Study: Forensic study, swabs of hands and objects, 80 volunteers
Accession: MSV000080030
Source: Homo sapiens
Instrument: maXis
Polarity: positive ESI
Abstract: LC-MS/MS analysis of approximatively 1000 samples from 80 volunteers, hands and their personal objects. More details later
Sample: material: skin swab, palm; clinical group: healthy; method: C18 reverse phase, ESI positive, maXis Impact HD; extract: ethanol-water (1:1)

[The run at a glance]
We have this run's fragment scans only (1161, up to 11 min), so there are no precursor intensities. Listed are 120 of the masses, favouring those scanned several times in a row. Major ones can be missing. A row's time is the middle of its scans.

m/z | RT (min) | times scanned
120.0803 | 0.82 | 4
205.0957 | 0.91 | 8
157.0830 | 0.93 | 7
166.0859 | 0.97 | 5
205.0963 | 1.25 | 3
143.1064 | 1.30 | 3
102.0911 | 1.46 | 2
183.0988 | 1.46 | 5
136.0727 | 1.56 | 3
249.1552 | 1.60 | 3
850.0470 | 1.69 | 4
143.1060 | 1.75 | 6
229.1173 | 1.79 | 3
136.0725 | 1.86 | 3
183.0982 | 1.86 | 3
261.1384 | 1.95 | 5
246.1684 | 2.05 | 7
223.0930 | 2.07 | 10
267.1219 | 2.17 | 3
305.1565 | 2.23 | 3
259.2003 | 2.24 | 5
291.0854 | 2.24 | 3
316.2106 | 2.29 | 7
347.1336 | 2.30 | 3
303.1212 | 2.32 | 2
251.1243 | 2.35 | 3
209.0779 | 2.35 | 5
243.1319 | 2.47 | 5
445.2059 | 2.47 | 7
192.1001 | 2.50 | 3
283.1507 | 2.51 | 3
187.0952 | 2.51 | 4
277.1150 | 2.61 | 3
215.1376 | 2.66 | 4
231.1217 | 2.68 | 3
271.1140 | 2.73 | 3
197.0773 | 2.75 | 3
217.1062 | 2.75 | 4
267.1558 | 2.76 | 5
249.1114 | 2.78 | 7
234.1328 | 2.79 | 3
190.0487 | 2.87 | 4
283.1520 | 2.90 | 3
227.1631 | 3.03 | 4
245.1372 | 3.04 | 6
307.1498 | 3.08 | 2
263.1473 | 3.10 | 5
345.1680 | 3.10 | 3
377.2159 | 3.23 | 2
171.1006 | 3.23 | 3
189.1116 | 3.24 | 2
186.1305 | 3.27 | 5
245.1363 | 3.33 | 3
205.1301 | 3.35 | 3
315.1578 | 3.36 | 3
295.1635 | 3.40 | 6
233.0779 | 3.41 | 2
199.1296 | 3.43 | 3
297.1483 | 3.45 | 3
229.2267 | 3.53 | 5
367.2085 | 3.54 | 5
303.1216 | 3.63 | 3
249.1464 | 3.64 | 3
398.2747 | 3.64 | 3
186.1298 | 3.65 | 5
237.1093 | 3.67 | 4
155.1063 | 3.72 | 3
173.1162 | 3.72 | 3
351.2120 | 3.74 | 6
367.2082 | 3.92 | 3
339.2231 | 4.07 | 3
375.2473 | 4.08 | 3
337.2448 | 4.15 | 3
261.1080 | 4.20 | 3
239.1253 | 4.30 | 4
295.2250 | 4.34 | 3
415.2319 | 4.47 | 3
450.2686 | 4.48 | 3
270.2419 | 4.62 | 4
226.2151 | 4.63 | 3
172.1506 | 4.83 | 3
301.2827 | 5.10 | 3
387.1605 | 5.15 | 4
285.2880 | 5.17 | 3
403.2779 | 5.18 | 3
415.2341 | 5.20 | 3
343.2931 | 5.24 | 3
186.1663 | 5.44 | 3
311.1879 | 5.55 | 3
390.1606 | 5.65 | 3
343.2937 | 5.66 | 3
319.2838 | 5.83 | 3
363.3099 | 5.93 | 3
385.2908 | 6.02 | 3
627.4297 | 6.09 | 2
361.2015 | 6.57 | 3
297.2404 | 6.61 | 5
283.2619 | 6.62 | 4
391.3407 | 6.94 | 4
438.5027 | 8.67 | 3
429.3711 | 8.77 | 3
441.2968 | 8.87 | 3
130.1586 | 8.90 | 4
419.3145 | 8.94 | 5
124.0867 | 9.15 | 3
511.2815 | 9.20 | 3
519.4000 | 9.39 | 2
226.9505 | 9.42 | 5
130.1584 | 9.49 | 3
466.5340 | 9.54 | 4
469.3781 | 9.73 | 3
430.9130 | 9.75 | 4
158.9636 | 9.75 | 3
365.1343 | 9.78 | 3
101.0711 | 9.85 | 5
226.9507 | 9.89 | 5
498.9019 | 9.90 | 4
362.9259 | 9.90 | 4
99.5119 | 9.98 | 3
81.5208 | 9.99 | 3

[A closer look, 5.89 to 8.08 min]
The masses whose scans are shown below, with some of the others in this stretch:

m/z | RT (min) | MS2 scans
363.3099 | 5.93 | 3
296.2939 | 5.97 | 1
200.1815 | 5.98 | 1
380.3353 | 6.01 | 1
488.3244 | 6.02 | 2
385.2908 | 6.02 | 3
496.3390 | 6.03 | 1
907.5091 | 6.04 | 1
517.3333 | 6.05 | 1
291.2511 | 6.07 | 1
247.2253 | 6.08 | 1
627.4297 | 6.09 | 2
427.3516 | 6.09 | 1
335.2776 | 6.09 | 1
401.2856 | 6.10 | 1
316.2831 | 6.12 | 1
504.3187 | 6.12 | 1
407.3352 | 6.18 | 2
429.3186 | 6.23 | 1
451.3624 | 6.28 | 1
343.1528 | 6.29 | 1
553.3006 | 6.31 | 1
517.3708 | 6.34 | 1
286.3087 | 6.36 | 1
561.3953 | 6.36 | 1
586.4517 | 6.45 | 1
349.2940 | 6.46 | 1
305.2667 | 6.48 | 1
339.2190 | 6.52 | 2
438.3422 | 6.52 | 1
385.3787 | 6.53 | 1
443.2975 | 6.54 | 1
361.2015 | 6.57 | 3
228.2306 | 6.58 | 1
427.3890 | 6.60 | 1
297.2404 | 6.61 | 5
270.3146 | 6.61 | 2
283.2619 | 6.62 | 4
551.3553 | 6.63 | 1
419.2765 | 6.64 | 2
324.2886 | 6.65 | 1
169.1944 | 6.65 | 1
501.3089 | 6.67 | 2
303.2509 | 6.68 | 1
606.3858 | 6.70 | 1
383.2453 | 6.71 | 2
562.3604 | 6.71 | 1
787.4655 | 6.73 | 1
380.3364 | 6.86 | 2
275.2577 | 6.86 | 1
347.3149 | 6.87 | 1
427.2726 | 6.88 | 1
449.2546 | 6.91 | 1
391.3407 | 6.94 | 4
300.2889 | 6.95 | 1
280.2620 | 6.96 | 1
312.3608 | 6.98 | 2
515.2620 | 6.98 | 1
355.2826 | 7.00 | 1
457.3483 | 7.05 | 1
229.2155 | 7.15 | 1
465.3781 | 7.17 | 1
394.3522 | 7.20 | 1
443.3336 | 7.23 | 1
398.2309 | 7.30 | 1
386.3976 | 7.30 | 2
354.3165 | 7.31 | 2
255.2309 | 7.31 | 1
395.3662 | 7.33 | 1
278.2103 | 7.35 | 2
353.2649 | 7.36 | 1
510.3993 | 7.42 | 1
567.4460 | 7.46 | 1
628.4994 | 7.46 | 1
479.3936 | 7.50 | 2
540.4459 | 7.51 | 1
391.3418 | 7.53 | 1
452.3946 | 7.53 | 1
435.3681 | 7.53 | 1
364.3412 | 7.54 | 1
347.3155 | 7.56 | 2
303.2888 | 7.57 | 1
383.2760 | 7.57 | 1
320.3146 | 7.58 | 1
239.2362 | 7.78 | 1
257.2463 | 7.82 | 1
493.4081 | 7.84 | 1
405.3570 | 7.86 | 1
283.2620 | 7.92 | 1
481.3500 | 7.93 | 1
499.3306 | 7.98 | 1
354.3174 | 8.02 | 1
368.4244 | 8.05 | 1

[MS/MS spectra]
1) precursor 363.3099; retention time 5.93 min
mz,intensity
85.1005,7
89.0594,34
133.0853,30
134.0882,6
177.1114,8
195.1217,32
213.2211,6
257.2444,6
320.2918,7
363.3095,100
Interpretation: Fragments: 213.2211 C14H29O+, 195.1217 C8H19O5+, 85.1005 C6H13+. [M+H]+ of C20H42O5; a weak lead is 3,6,9,12-Tetraoxatetracosan-1-ol, CCCCCCCCCCCCOCCOCCOCCOCCO or something close to it. (p = 0.56). Likely class: Organooxygen compounds.
Possible structures for C20H42O5 [M+H]+ (probability):
3,6,9,12-Tetraoxatetracosan-1-ol, CCCCCCCCCCCCOCCOCCOCCOCCO 24%
something else 76%

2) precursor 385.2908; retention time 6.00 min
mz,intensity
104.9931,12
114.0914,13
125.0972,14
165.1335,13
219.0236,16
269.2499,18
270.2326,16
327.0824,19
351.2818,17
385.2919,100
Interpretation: Ion formula C20H42NaO5+; adduct and structure open. This ion alone may not settle the call.

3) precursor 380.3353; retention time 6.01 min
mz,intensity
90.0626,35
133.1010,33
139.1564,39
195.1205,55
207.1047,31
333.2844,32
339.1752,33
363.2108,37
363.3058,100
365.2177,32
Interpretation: Comes out with scan 1, and the two masses fit one molecule, C20H42O5, as [M+H]+ there and [M+NH4]+ here. So this ion is probably C20H46NO5+.

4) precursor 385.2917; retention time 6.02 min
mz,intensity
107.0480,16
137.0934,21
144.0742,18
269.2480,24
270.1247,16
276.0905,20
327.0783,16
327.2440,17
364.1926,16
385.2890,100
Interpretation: Ion formula C20H42NaO5+; adduct and structure open. This ion alone may not settle the call. Some main peaks are unassigned, so the spectrum may be mixed.

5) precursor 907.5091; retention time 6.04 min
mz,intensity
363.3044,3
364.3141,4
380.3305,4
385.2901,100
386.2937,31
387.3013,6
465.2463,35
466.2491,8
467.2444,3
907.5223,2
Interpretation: C40H84NaO16S2+; most likely C20H42O8S as [2M+Na]+. No structure assigned. This ion alone may not settle the call. (p = 0.70)

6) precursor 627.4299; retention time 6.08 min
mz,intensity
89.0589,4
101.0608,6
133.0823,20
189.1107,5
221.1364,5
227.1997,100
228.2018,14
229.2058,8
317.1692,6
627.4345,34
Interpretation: Fragment formulas: 227.1997 C14H27O2+, 221.1364 C10H21O5+, 189.1107 C9H17O4+, 89.0589 C4H9O2+. Ion formula probably C31H63O12+. (p = 0.66).
Possible structures for C31H62O12 [M+H]+ (probability):
CCCCCCCCCCCC(=O)OCCOCCOCCOCCOCCOCCOCCOCCOCC(O)CO 29%
CCCCCCCCCCCC(=O)OCC(O)COCCOCCOCCOCCOCCOCCOCCOCCO 3%
something else 68%

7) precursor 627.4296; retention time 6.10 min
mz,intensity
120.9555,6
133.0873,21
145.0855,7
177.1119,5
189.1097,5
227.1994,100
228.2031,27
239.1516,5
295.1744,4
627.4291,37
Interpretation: Fragments: 227.1994 C14H27O2+, 145.0855 C7H13O3+. Ion formula probably C31H63O12+. (p = 0.60).
Possible structures for C31H62O12 [M+H]+ (probability):
CCCCCCCCCCCC(=O)OCCOCCOCCOCCOCCOCCOCCOCCOCC(O)CO 29%
something else 71%

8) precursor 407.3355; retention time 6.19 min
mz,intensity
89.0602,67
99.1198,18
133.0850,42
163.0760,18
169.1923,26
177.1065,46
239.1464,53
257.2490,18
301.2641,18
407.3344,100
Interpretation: [M+H]+ of C22H46O6; a weak lead is Laureth-5, CCCCCCCCCCCCOCCOCCOCCOCCOCCO or something close to it. Some main peaks are unassigned, so the spectrum may be mixed.

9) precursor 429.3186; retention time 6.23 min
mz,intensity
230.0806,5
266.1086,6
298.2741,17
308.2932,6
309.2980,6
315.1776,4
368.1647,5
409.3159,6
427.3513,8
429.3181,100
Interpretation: Appears at about the same time as scan 8, and together they fit one molecule, C22H46O6, as [M+H]+ there and [M+Na]+ here. That would make the ion C22H46NaO6+.

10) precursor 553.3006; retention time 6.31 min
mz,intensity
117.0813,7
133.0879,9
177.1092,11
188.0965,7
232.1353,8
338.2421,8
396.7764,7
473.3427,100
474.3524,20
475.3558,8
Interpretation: Mass differences fit SO3 to 473.3427. Ion formula probably C24H50NaO10S+. This ion alone may not settle the call. (p = 0.72)

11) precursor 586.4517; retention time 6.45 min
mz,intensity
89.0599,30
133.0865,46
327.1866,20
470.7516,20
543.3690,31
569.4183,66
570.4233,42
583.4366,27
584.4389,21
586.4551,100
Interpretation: Ion formula probably C29H64NO10+. This spectrum alone may not be enough to confirm it.

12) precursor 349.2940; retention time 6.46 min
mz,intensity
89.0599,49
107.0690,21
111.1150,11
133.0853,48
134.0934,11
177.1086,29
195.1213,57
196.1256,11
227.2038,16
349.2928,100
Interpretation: Fragments: 195.1213 C8H19O5+, 107.0690 C4H11O3+. Ion formula probably C19H41O5+. (p = 0.81). Likely class: Organooxygen compounds.
Possible structures for C19H40O5 [M+H]+ (probability):
2-[2-[2-(2-undecoxyethoxy)ethoxy]ethoxy]ethanol, CCCCCCCCCCCOCCOCCOCCOCCO 19%
2-[2-[2-[2-(3-methyldecoxy)ethoxy]ethoxy]ethoxy]ethanol, CCCCCCCC(C)CCOCCOCCOCCOCCO 6%
2-[2-[2-[2-(4-methyldecoxy)ethoxy]ethoxy]ethoxy]ethanol, CCCCCCC(C)CCCOCCOCCOCCOCCO 5%
2-[2-[2-[2-(2-methyldecoxy)ethoxy]ethoxy]ethoxy]ethanol, CCCCCCCCC(C)COCCOCCOCCOCCO 5%
2-[2-[2-[2-(7-methyldecoxy)ethoxy]ethoxy]ethoxy]ethanol, CCCC(C)CCCCCCOCCOCCOCCOCCO 4%
something else 61%

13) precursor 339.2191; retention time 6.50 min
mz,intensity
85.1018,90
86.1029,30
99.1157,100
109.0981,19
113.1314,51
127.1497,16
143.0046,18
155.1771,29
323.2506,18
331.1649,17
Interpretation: Assigned ions: 113.1314 C8H17+, 99.1157 C7H15+, 85.1018 C6H13+. Ion formula probably C16H35O5S+. Some main peaks are unassigned, so the spectrum may be mixed.

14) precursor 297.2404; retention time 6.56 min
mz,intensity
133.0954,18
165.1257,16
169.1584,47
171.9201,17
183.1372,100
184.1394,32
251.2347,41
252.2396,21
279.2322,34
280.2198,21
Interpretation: Mass differences fit CH2O2 to 251.2347. Assigned ions: 183.1372 C11H19O2+, 169.1584 C11H21O+. Ion formula probably C18H33O3+. Some main peaks are unassigned, so the spectrum may be mixed.

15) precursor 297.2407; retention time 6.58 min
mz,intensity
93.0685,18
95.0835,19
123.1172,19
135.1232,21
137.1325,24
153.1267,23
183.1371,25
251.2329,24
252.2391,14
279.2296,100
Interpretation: Mass differences fit H2O to 279.2296. Assigned product ions: 279.2296 C18H31O2+, 183.1371 C11H19O2+. Ion formula C18H33O3+; adduct and structure open.

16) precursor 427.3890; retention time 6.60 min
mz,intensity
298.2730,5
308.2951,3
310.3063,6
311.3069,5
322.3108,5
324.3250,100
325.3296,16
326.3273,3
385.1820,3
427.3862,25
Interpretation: [M+H]+ of C25H50N2O3; a weak lead is carboxymethyl-dimethyl-[3-(octadecanoylamino)propyl]azanium, CCCCCCCCCCCCCCCCCC(=O)NCCC[N+](C)(C)CC(=O)[O-] or something close to it. (p = 0.55)

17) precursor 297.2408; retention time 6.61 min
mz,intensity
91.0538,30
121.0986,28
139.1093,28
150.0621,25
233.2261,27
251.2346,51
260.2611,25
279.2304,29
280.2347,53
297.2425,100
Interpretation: Mass differences fit H2O to 279.2304, CH2O2 to 251.2346, CH2O2 + H2O to 233.2261. C18H33O3+; most likely C18H32O3 as [M+H]+. No structure assigned.

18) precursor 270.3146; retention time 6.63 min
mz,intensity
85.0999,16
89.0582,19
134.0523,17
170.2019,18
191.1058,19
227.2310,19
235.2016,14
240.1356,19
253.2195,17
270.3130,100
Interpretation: Ion formula probably C18H40N+. Some main peaks are unassigned, so the spectrum may be mixed.

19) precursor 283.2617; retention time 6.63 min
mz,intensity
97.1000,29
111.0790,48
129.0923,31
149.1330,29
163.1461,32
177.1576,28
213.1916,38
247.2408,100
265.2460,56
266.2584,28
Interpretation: Mass differences fit 2 H2O to 247.2408. Peaks explained: 247.2408 C18H31+, 111.0790 C7H11O+, 97.1000 C7H13+. Ion formula C18H35O2+; adduct and structure open. Some main peaks are unassigned, so the spectrum may be mixed.

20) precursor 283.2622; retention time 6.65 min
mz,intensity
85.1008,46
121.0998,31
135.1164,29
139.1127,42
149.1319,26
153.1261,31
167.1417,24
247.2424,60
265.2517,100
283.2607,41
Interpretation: Fragments: 265.2517 C18H33O+, 247.2424 C18H31+, 121.0998 C9H13+, 85.1008 C6H13+. Ion formula C18H35O2+; adduct and structure open. (p = 1.00)

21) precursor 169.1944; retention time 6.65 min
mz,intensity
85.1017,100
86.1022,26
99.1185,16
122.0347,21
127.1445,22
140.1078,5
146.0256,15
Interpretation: Ion formula C12H25+; adduct and structure open. Some main peaks are unassigned, so the spectrum may be mixed.

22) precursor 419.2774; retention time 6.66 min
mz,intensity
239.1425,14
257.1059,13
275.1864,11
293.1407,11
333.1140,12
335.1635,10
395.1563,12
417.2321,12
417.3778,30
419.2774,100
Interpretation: Ion formula probably C25H39O5+.

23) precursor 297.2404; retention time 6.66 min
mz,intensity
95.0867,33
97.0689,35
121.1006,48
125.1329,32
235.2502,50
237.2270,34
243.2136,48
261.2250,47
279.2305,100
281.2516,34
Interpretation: Mass differences fit H2O to 279.2305. Assigned product ions: 279.2305 C18H31O2+, 125.1329 C9H17+, 121.1006 C9H13+. Ion formula probably C18H33O3+. Some main peaks are unassigned, so the spectrum may be mixed.

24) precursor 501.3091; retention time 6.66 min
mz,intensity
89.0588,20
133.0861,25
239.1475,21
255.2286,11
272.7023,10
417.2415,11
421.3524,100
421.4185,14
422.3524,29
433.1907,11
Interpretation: Mass differences fit SO3 to 421.3524. By mass alone: 133.0861 C6H13O3+, 89.0588 C4H9O2+. Commonly read as 133.0861 (polyethylene glycol unit), 89.0588 (polyethylene glycol unit), though other structures fit. Formula: undetermined. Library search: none.

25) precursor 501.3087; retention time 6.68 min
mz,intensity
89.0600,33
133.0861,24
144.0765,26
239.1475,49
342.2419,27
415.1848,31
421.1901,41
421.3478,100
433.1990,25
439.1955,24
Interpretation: By mass alone: 133.0861 C6H13O3+, 89.0600 C4H9O2+. Commonly read as 133.0861 (polyethylene glycol unit), 89.0600 (polyethylene glycol unit), though other structures fit. Formula: undetermined. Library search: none.

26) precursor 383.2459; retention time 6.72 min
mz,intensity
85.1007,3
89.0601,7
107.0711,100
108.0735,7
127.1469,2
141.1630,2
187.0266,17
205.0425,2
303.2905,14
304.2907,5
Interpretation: Mass differences fit SO3 to 303.2905. By mass alone: 89.0601 C4H9O2+. Formula: undetermined. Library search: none.

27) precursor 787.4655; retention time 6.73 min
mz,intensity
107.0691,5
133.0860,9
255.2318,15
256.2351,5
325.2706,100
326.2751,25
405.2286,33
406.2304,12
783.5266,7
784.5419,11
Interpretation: Fragments: 255.2318 C16H31O2+, 133.0860 C6H13O3+. Ion formula probably C36H76NaO12S2+. (p = 0.88) Likely class: Organic sulfuric acids and derivatives.

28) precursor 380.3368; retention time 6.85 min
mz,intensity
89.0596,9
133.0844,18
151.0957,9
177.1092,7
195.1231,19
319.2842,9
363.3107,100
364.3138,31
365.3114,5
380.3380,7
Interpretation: Mass differences fit NH3 to 363.3107. Fragment formulas: 363.3107 C20H43O5+, 195.1231 C8H19O5+. Likely 3,6,9,12-Tetraoxatetracosan-1-ol, CCCCCCCCCCCCOCCOCCOCCOCCO or a close isomer (C20H42O5, [M+NH4]+). (p = 0.84) Likely class: Organooxygen compounds.

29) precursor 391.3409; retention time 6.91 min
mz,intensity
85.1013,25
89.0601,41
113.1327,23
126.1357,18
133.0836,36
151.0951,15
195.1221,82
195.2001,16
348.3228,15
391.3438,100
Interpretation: Fragments: 195.1221 C8H19O5+, 151.0951 C6H15O4+, 113.1327 C8H17+, 85.1013 C6H13+. C22H47O5+; most likely C22H46O5 as [M+H]+. No structure assigned.

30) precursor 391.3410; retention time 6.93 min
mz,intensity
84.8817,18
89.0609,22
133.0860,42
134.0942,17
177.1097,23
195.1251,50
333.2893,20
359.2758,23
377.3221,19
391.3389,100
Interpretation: Ion formula probably C22H47O5+. This scan alone may not settle the call. Some main peaks are unassigned, so the spectrum may be mixed.

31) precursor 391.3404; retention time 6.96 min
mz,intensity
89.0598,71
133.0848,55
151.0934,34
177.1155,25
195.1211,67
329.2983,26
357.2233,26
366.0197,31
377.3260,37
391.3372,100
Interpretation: By mass alone: 89.0598 C4H9O2+. Commonly read as 89.0598 (polyethylene glycol unit), though other structures fit. Ranked ion formulas (unconfirmed): C22H47O5+ 0.20. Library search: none.

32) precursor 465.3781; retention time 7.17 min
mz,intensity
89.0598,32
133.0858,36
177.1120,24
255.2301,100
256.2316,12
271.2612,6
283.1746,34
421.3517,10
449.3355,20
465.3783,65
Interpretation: Peaks explained: 421.3517 C23H49O6+, 283.1746 C12H27O7+, 271.2612 C17H35O2+, 255.2301 C16H31O2+. C25H53O7+; most likely C25H52O7 as [M+H]+. No structure assigned. (p = 0.95). Likely class: Organooxygen compounds.
Possible structures for C25H52O7 [M+H]+ (probability):
CCCCCCCCCCCCCOCCOCCOCCOCCOCCOCCO 26%
CC(C)CCCCCCCCCCOCCOCCOCCOCCOCCOCCO 4%
something else 70%

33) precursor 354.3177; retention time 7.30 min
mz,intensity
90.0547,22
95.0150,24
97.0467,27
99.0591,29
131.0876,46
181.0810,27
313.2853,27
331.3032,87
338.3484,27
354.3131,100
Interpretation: By mass alone: 90.0547 C3H8NO2+. Formula: undetermined. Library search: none.

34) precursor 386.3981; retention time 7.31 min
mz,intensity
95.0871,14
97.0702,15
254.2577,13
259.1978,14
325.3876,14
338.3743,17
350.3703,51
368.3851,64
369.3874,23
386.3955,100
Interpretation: Ion formula probably C24H52NO2+. Some main peaks are unassigned, so the spectrum may be mixed.

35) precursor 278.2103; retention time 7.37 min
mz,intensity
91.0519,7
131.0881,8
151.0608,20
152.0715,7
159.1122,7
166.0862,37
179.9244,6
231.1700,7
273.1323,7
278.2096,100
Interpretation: [M+H]+ of C17H27NO2; a weak lead is 2-Ethylhexyl 4-(dimethylamino)benzoate, CCCCC(CC)COC(=O)c1ccc(N(C)C)cc1 or something close to it.

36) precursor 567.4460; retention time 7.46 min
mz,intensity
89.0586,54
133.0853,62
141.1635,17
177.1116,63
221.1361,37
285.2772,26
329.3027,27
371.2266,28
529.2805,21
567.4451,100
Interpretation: Assigned product ions: 221.1361 C10H21O5+, 177.1116 C8H17O4+, 133.0853 C6H13O3+, 89.0586 C4H9O2+. C30H63O9+; most likely C30H62O9 as [M+H]+. No structure assigned. (p = 0.92). Likely class: Organooxygen compounds.
Possible structures for C30H62O9 [M+H]+ (probability):
CCCCCCCCCCCCCCOCCOCCOCCOCCOCCOCCOCCOCCO 49%
something else 51%

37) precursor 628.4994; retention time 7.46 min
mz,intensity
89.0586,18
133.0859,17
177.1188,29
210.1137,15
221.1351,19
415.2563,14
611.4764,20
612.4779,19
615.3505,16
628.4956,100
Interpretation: Assigned ions: 133.0859 C6H13O3+, 89.0586 C4H9O2+. Ion formula probably C32H70NO10+.

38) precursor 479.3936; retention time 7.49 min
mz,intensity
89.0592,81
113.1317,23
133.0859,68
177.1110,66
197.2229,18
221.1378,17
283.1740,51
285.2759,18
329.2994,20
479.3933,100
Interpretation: Peaks explained: 285.2759 C18H37O2+, 283.1740 C12H27O7+, 113.1317 C8H17+. C26H55O7+; most likely C26H54O7 as [M+H]+. No structure assigned. (p = 0.97). Likely class: Organooxygen compounds.
Possible structures for C26H54O7 [M+H]+ (probability):
3,6,9,12,15,18-Hexaoxadotriacontan-1-ol, CCCCCCCCCCCCCCOCCOCCOCCOCCOCCOCCO 47%
something else 53%

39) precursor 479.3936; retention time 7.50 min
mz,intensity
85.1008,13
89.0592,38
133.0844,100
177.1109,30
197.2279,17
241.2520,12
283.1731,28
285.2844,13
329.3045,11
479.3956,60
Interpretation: Assigned ions: 283.1731 C12H27O7+, 241.2520 C16H33O+, 85.1008 C6H13+. C26H55O7+; most likely C26H54O7 as [M+H]+. No structure assigned. (p = 0.95).
Possible structures for C26H54O7 [M+H]+ (probability):
3,6,9,12,15,18-Hexaoxadotriacontan-1-ol, CCCCCCCCCCCCCCOCCOCCOCCOCCOCCOCCO 47%
something else 53%

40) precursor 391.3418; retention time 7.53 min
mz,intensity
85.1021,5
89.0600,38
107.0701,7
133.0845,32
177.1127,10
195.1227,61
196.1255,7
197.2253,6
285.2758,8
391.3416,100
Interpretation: Assigned product ions: 197.2253 C14H29+, 195.1227 C8H19O5+, 107.0701 C4H11O3+. Ion formula C22H47O5+; adduct and structure open. (p = 1.00)

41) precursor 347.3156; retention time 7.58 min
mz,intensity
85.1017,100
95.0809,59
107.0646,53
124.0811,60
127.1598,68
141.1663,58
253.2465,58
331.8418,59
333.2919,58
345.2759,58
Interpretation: Ion formula C20H43O4+; adduct and structure open. This scan alone may not settle the call. Some main peaks are unassigned, so the spectrum may be mixed.

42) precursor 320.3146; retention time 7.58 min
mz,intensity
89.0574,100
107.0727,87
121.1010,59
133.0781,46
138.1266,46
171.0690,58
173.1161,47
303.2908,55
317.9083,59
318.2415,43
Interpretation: Ion formula probably C18H42NO3+. This ion alone may not settle the call.

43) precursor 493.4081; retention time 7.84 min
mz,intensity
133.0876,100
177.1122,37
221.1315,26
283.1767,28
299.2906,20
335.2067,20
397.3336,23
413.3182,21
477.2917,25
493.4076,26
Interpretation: Ion formula probably C27H57O7+. Some main peaks are unassigned, so the spectrum may be mixed.

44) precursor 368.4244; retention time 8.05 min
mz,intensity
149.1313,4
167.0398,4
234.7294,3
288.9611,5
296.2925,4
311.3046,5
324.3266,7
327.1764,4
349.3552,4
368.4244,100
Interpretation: Ion formula probably C25H54N+.

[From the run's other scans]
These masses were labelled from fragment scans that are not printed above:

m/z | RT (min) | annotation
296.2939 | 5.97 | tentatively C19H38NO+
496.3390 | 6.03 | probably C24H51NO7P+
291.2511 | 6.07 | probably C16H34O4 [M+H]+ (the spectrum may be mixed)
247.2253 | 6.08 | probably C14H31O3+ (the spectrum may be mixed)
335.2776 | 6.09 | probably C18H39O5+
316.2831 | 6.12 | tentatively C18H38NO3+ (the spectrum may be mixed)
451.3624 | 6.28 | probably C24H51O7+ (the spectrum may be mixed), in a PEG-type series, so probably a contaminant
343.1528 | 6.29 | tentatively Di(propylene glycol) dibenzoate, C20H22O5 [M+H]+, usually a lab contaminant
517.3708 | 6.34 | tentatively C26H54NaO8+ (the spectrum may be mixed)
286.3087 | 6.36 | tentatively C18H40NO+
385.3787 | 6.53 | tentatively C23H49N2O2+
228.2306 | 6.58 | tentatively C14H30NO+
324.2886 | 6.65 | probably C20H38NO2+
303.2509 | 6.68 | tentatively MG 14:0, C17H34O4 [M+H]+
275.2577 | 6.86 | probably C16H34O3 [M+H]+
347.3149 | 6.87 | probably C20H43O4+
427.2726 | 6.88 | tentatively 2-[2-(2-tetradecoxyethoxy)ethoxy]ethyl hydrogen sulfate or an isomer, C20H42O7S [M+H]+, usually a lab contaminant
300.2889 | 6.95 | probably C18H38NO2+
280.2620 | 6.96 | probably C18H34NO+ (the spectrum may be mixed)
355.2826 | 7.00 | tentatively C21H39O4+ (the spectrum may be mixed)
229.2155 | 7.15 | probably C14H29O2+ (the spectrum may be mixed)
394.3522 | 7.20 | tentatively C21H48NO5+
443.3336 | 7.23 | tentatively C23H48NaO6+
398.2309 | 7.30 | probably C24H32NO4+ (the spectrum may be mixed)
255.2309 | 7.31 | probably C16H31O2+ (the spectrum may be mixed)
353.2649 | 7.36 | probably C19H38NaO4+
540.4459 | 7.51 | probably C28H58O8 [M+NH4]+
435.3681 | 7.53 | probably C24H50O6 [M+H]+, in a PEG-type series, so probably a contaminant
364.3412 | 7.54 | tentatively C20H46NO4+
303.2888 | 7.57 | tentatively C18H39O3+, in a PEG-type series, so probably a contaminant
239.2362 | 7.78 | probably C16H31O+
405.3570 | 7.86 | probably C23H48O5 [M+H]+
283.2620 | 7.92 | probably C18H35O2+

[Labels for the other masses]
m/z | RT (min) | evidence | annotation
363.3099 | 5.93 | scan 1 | tentatively 3,6,9,12-Tetraoxatetracosan-1-ol or an isomer, C20H42O5 [M+H]+, usually a lab contaminant
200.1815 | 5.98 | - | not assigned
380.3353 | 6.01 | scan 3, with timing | probably [M+NH4]+ of the molecule that gives 363.3099 (tentatively 3,6,9,12-Tetraoxatetracosan-1-ol or an isomer), usually a lab contaminant
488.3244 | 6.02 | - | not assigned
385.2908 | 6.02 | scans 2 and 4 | probably C20H42NaO5+
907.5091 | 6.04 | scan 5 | probably C20H42O8S [2M+Na]+
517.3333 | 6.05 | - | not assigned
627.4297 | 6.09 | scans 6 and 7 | tentatively C31H63O12+
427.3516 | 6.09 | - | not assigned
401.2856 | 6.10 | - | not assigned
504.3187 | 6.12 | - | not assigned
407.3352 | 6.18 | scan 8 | tentatively Laureth-5 or an isomer, C22H46O6 [M+H]+ (the spectrum may be mixed), usually a lab contaminant
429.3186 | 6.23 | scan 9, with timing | probably [M+Na]+ of the molecule that gives 407.3352 (tentatively Laureth-5 or an isomer), usually a lab contaminant
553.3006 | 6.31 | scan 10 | tentatively C24H50NaO10S+
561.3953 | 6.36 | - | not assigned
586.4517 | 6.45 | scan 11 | tentatively C29H64NO10+
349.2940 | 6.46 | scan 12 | tentatively C19H41O5+
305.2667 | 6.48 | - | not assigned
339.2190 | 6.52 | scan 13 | tentatively C16H35O5S+ (the spectrum may be mixed)
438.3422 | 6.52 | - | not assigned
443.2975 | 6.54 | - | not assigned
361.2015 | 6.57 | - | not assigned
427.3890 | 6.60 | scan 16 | tentatively carboxymethyl-dimethyl-[3-(octadecanoylamino)propyl]azanium or an isomer, C25H50N2O3 [M+H]+, usually a lab contaminant
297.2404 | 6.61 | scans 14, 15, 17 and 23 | probably C18H32O3 [M+H]+
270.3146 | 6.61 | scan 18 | tentatively C18H40N+ (the spectrum may be mixed)
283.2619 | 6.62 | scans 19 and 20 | probably C18H35O2+ (the spectrum may be mixed)
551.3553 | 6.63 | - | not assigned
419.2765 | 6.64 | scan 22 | tentatively C25H39O5+
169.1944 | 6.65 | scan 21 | probably C12H25+ (the spectrum may be mixed)
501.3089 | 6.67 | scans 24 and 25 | not assigned
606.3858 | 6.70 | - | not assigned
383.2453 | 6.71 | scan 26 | not assigned
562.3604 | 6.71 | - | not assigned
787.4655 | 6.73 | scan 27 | tentatively C36H76NaO12S2+
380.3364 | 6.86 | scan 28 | likely 3,6,9,12-Tetraoxatetracosan-1-ol or an isomer, C20H42O5 [M+NH4]+, usually a lab contaminant
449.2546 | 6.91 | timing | probably [M+Na]+ of the molecule that gives 427.2726 (C20H42O7S), usually a lab contaminant
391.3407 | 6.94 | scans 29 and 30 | probably C22H46O5 [M+H]+
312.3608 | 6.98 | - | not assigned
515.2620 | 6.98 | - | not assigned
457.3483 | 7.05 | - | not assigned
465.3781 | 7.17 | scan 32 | probably C25H52O7 [M+H]+
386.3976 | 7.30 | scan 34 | tentatively C24H52NO2+ (the spectrum may be mixed)
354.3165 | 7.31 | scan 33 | not assigned
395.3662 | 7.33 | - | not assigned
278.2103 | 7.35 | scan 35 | tentatively 2-Ethylhexyl 4-(dimethylamino)benzoate or an isomer, C17H27NO2 [M+H]+
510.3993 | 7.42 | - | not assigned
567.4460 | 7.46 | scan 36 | probably C30H62O9 [M+H]+
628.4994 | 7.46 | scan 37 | tentatively C32H70NO10+
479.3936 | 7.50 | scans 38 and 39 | probably C26H54O7 [M+H]+, in a PEG-type series, so probably a contaminant
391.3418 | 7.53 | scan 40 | C22H47O5+, in a PEG-type series, so probably a contaminant
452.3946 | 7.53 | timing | probably [M+NH4]+ of the molecule that gives 435.3681 (C24H50O6), in a PEG-type series, so probably a contaminant
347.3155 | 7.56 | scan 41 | probably C20H43O4+ (the spectrum may be mixed), in a PEG-type series, so probably a contaminant
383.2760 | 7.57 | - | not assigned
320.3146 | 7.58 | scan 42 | tentatively C18H42NO3+
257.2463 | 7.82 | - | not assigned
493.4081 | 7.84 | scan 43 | tentatively C27H57O7+ (the spectrum may be mixed)
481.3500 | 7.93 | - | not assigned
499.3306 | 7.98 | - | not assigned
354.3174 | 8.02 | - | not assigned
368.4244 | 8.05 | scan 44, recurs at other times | tentatively C25H54N+ (perhaps background, or a peak's tail)

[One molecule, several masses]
- At 5.93 min, 2 masses probably come from one molecule, tentatively 3,6,9,12-Tetraoxatetracosan-1-ol or an isomer (C20H42O5), usually a lab contaminant: 363.3099 [M+H]+ and 380.3353 [M+NH4]+.
- At 6.18 min, 2 masses probably come from one molecule, tentatively Laureth-5 or an isomer (C22H46O6), usually a lab contaminant: 407.3352 [M+H]+ and 429.3186 [M+Na]+.
- At 6.88 min, 2 masses probably come from one molecule, tentatively 2-[2-(2-tetradecoxyethoxy)ethoxy]ethyl hydrogen sulfate or an isomer (C20H42O7S), usually a lab contaminant: 427.2726 [M+H]+ and 449.2546 [M+Na]+.
- At 7.53 min, 2 masses probably come from one molecule, C24H50O6, in a PEG-type series, so probably a contaminant: 435.3681 [M+H]+ and 452.3946 [M+NH4]+.